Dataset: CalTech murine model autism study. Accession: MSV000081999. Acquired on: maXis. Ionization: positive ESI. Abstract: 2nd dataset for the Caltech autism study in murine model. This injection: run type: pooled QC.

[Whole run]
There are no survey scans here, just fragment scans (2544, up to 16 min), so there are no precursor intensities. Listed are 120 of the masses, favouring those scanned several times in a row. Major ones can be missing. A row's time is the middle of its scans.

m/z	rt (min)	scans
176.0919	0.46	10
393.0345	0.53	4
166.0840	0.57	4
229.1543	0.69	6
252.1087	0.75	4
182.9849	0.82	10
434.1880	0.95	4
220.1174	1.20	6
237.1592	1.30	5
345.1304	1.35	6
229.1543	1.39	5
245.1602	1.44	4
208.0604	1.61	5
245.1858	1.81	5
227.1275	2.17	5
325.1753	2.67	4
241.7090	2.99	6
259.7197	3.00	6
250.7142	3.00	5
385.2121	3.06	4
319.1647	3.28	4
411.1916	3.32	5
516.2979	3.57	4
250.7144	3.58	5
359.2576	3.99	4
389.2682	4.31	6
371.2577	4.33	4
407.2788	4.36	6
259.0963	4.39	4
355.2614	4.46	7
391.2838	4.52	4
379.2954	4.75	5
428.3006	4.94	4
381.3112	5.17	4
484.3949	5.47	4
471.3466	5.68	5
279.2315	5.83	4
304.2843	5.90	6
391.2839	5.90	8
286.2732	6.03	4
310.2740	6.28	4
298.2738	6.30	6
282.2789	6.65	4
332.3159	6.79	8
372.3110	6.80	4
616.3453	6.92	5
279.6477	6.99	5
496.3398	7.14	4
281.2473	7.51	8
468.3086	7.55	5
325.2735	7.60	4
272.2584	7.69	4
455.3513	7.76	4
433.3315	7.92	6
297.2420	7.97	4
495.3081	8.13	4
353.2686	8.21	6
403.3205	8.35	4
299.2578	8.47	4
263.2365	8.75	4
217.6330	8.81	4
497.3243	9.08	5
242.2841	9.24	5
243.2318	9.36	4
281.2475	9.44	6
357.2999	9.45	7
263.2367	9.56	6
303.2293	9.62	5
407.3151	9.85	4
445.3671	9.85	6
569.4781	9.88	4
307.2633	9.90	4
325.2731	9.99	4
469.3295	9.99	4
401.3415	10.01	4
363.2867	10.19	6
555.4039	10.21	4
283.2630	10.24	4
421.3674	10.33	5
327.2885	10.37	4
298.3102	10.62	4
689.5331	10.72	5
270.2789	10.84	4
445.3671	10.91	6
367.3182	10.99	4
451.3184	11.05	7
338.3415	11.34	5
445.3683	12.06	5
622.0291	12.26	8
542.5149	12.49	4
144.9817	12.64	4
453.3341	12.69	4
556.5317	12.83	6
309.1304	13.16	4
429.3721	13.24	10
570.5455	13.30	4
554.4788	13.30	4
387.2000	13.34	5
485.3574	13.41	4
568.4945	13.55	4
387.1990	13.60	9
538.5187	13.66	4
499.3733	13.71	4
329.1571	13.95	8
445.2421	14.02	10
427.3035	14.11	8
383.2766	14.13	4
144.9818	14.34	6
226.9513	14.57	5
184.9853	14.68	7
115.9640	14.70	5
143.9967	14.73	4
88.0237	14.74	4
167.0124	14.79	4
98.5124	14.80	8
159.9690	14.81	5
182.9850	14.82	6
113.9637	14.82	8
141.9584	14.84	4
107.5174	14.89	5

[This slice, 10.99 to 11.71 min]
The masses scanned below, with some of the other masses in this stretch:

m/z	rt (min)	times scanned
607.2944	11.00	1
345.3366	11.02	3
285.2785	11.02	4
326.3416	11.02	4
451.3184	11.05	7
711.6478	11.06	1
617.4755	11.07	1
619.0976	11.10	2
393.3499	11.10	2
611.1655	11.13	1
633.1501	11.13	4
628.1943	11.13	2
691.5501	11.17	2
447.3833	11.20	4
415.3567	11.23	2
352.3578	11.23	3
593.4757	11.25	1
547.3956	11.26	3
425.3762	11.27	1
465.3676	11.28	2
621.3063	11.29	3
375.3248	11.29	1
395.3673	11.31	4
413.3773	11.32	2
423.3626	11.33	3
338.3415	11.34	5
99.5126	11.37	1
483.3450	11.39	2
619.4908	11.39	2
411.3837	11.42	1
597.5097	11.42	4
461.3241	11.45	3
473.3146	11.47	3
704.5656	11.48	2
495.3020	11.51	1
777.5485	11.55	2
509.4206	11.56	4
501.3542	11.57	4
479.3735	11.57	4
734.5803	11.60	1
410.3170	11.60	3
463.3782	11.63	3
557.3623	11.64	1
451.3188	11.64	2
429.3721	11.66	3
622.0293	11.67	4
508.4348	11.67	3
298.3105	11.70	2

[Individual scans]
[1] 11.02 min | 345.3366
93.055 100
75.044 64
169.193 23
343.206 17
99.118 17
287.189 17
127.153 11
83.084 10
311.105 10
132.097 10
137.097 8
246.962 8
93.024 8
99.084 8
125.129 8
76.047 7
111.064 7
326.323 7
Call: Probably MG O-18:0, C21H44O3, as [M+H]+.
Assigned peaks:
  99.118 C7H15+
  93.055 C3H9O3+
  75.044 C3H7O2+

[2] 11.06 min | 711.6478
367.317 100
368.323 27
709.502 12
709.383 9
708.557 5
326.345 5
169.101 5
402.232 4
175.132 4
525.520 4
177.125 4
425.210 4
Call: Elutes with scan 1, and the two masses fit one molecule, C21H44O3, as [M+H]+ there and [2M+Na]+ here. A weak lead: MG O-18:0, C21H44O3, [2M+Na]+. Another ion of the same compound would help confirm this.
Assigned peaks:
  367.317 C21H44NaO3+
  175.132 C9H19O3+

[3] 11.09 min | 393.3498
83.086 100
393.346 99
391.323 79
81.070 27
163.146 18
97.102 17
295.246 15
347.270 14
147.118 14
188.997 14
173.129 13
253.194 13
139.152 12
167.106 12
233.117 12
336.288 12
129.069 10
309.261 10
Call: Low-mass fragments fit 83.086 C6H11+, 81.070 C6H9+.

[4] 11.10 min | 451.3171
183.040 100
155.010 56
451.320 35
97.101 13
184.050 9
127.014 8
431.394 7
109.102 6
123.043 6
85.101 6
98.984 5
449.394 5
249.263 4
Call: Low-mass fragments fit 97.101 C7H13+, 85.101 C6H13+.

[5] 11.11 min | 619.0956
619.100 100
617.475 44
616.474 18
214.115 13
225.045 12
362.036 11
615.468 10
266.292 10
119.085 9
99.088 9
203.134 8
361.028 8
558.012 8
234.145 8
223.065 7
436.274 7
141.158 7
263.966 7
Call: Low-mass fragments fit 119.085 C9H11+.

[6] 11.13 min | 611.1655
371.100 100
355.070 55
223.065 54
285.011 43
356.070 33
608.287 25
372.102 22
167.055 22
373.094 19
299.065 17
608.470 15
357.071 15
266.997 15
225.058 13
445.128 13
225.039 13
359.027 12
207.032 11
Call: Reads as siloxane background ion. A better scan would help confirm this.

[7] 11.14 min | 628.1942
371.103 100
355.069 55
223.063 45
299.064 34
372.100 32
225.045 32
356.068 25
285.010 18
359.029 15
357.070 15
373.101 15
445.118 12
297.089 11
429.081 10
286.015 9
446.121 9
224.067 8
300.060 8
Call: Reads as siloxane background ion.

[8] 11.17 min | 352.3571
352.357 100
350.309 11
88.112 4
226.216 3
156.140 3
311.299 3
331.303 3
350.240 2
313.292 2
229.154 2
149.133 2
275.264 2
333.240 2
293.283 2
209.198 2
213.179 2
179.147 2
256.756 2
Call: Neutral losses: C3H9N to 293.283. Low-mass fragments fit 88.112 C5H14N+.

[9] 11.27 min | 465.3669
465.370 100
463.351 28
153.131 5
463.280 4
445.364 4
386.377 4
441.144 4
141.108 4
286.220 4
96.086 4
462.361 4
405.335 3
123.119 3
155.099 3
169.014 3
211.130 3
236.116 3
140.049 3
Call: No confident match or formula.

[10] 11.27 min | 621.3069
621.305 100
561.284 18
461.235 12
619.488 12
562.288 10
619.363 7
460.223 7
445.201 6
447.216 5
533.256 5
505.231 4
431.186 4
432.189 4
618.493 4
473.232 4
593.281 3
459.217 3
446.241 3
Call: C37H41N4O5+; most likely C37H40N4O5 as [M+H]+. No structure assigned.
Assigned peaks:
  621.305 C37H41N4O5+ precursor
  561.284 C35H37N4O3+ (C2H4O2 lost)
  533.256 C33H33N4O3+ (C4H8O2 lost)
  460.223 C27H30N3O4+
  446.241 C27H32N3O3+
  432.189 C25H26N3O4+
Chance of each structure:
  C=Cc1c(C)c2cc3nc(c4c5[nH]c(cc6nc(cc1[nH]2)C(C)=C6CC)c(C)c5C(=C)C4(O)C(=O)OC)C(CCC(=O)OCC)C3 as [M+H]+, p=0.31
  C=Cc1c(C)c2cc3nc(c(CC(=O)OC)c4nc(cc5[nH]c(cc1[nH]2)c(C)c5CC)C(C)=C4C(=O)OC)C(CCC(=O)OC)C3C as [M+H-H2O]+, p=0.04
  none of these, p=0.65

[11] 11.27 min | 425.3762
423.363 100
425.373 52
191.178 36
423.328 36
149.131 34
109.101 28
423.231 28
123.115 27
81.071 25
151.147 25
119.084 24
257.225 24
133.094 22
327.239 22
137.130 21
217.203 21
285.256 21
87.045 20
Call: Low-mass fragments fit 109.101 C8H13+.

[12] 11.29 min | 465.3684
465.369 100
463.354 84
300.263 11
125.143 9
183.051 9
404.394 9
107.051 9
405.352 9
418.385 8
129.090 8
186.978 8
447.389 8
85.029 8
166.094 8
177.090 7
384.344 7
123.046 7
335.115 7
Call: Low-mass fragments fit 85.029 C4H5O2+. Candidate ion formulas, none certain: C27H49N2O4+ 0.13.

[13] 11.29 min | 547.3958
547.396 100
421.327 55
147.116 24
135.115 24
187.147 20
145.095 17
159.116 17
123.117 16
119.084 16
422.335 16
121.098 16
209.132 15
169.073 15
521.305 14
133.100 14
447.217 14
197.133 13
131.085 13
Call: Ion formula probably C31H56NaO6+.

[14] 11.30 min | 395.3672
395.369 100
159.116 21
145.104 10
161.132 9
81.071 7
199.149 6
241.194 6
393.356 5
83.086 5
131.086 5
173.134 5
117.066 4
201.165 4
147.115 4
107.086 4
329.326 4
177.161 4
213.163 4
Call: Ion formula probably C29H47+.

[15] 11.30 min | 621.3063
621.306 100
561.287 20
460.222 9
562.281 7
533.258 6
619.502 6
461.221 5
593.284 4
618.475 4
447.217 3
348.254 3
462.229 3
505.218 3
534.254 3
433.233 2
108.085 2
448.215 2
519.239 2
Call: Ion formula probably C34H46NaO9+. A better scan would help confirm this.

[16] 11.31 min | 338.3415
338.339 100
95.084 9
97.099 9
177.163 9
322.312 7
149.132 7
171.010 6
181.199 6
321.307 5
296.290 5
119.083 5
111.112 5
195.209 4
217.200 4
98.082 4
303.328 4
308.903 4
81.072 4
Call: Ion formula probably C22H44NO+. A better scan would help confirm this.

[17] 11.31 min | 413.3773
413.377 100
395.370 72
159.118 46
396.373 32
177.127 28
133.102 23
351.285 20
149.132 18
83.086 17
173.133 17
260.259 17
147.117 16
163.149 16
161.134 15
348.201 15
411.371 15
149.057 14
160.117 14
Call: Ion formula C29H49O+; adduct and structure open.

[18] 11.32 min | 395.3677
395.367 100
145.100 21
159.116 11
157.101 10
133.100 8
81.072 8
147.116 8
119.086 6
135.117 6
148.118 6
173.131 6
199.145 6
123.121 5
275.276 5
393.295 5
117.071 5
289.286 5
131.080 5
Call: Ion formula probably C29H47+.

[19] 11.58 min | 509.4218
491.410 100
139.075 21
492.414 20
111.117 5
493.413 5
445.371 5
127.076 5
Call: C31H57O5+; most likely C31H56O5 as [M+H]+. No structure assigned.
Assigned peaks:
  491.410 C31H55O4+ (H2O lost)
  139.075 C8H11O2+
  127.076 C7H11O2+
  111.117 C8H15+

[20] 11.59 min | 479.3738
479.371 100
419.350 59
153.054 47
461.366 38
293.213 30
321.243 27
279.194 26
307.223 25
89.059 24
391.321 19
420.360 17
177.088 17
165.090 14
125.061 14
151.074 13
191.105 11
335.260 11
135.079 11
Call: Ion formula probably C29H51O5+. A better scan would help confirm this.
Assigned peaks:
  479.371 C29H51O5+ precursor
  420.360 C27H48O3+•
  419.350 C27H47O3+ (C2H4O2 lost)
  391.321 C25H43O3+ (C4H8O2 lost)
  321.243 C20H33O3+
  279.194 C17H27O3+
  165.090 C10H13O2+
  153.054 C8H9O3+
  151.074 C9H11O2+
  135.079 C9H11O+
Chance of each structure for C29H50O5 [M+H]+:
  Homocastasterone, CCC(C(C)C)C(O)C(O)C(C)C1CCC2C3CC(=O)C4CC(O)C(O)CC4(C)C3CCC12C, p=0.24
  CCC(C(C)C)C(O)C(O)C(C)C1CCC2C3CC(=O)C4(O)CC(O)CCC4(C)C3CCC12C, p=0.08
  CC(C(O)C(O)C(C)C(C)(C)C)C1CCC2C3CC(=O)C4CC(O)C(O)CC4(C)C3CCC12C, p=0.03
  none of these, p=0.65

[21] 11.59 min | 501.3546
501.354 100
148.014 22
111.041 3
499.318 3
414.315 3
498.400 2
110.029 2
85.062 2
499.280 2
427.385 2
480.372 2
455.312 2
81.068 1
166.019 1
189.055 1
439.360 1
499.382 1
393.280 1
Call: Ion formula C29H50NaO5+; adduct and structure open. Another ion of the same compound would help confirm this.

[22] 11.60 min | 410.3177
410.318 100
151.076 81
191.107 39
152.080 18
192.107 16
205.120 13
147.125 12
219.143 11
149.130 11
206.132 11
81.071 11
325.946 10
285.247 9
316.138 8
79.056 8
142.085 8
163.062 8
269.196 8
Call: Low-mass fragments fit 81.071 C6H9+.

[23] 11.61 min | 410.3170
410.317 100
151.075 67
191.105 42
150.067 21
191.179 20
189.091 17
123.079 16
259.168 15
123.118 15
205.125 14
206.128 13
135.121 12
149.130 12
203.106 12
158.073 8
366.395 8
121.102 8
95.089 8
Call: Low-mass fragments fit 121.102 C9H13+.

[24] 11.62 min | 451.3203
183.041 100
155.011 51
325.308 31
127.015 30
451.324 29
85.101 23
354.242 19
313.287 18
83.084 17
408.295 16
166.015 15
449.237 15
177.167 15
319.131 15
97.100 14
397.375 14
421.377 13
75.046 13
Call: Low-mass fragments fit 85.101 C6H13+.

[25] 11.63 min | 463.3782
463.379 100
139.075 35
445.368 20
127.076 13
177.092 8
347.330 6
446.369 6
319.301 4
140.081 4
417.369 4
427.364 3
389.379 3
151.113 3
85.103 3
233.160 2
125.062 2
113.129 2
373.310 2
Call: Ion formula C29H51O4+; adduct and structure open. A better scan would help confirm this.
Assigned peaks:
  463.379 C29H51O4+ precursor
  445.368 C29H49O3+ (H2O lost)
  373.310 C25H41O2+ (C4H10O2 lost)
  347.330 C24H43O+
  319.301 C22H39O+
  139.075 C8H11O2+
Chance of each structure for C29H50O4 [M+H]+:
  Alpha-Tocospiro A, CC(=O)C1(O)C(C)=C(C)C(=O)C12CCC(C)(CCCC(C)CCCC(C)CCCC(C)C)O2, p=0.18
  2-(2-phenoxyethoxy)henicosanoic acid, CCCCCCCCCCCCCCCCCCCC(OCCOc1ccccc1)C(=O)O, p=0.10
  (3beta,22R,23R,24S)-3,22,23-Trihydroxystigmastan-6-one, CCC(C(C)C)C(O)C(O)C(C)C1CCC2C3CC(=O)C4CC(O)CCC4(C)C3CCC12C, p=0.06
  none of these, p=0.66

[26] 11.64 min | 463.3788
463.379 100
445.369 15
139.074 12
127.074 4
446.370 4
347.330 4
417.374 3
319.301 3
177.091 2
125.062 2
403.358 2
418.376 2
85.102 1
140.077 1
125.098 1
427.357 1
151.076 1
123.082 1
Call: Ion formula C29H51O4+; adduct and structure open. A better scan would help confirm this.

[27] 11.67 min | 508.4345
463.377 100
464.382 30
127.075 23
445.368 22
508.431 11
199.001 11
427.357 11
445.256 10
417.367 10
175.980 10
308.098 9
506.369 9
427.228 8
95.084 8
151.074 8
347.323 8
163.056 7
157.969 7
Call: Neutral losses: C2H7N to 463.377. Candidate ion formulas, none certain: C31H58NO4+ 0.46.

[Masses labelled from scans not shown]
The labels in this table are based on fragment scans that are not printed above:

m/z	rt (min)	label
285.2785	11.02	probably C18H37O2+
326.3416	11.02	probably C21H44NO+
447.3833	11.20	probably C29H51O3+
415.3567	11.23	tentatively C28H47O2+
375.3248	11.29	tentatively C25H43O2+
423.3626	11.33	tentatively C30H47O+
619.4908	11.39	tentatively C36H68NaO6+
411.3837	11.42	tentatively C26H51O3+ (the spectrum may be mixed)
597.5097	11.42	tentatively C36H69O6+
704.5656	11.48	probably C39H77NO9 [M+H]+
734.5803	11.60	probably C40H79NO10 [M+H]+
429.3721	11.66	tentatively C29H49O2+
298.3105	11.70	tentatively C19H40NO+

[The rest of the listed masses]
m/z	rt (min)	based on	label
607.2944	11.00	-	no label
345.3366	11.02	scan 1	likely MG O-18:0, C21H44O3 [M+H]+
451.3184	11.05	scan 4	no label
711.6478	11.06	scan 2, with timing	probably [2M+Na]+ of the molecule that gives 345.3366 (likely MG O-18:0)
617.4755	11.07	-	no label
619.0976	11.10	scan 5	no label
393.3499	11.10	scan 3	no label
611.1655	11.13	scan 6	probably a siloxane background ion
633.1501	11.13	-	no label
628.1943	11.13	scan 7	probably a siloxane background ion
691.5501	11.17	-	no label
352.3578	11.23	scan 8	no label
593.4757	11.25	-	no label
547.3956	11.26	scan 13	tentatively C31H56NaO6+
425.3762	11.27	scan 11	no label
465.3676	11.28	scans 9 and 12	no label
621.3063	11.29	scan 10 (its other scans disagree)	probably C37H40N4O5 [M+H]+
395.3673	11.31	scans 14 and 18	tentatively C29H47+
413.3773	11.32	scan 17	probably C29H49O+
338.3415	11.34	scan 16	tentatively C22H44NO+
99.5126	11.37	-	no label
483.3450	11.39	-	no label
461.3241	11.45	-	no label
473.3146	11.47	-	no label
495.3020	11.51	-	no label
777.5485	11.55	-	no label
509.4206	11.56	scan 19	probably C31H56O5 [M+H]+
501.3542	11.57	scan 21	probably C29H50NaO5+
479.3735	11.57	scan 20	tentatively C29H51O5+
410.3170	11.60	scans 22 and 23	no label
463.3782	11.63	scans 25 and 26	probably C29H51O4+
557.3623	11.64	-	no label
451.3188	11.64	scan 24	no label
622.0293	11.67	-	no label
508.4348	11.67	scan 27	no label

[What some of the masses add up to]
- At 11.02 min, 2 masses probably come from one molecule, likely MG O-18:0 (C21H44O3): 345.3366 [M+H]+ and 711.6478 [2M+Na]+.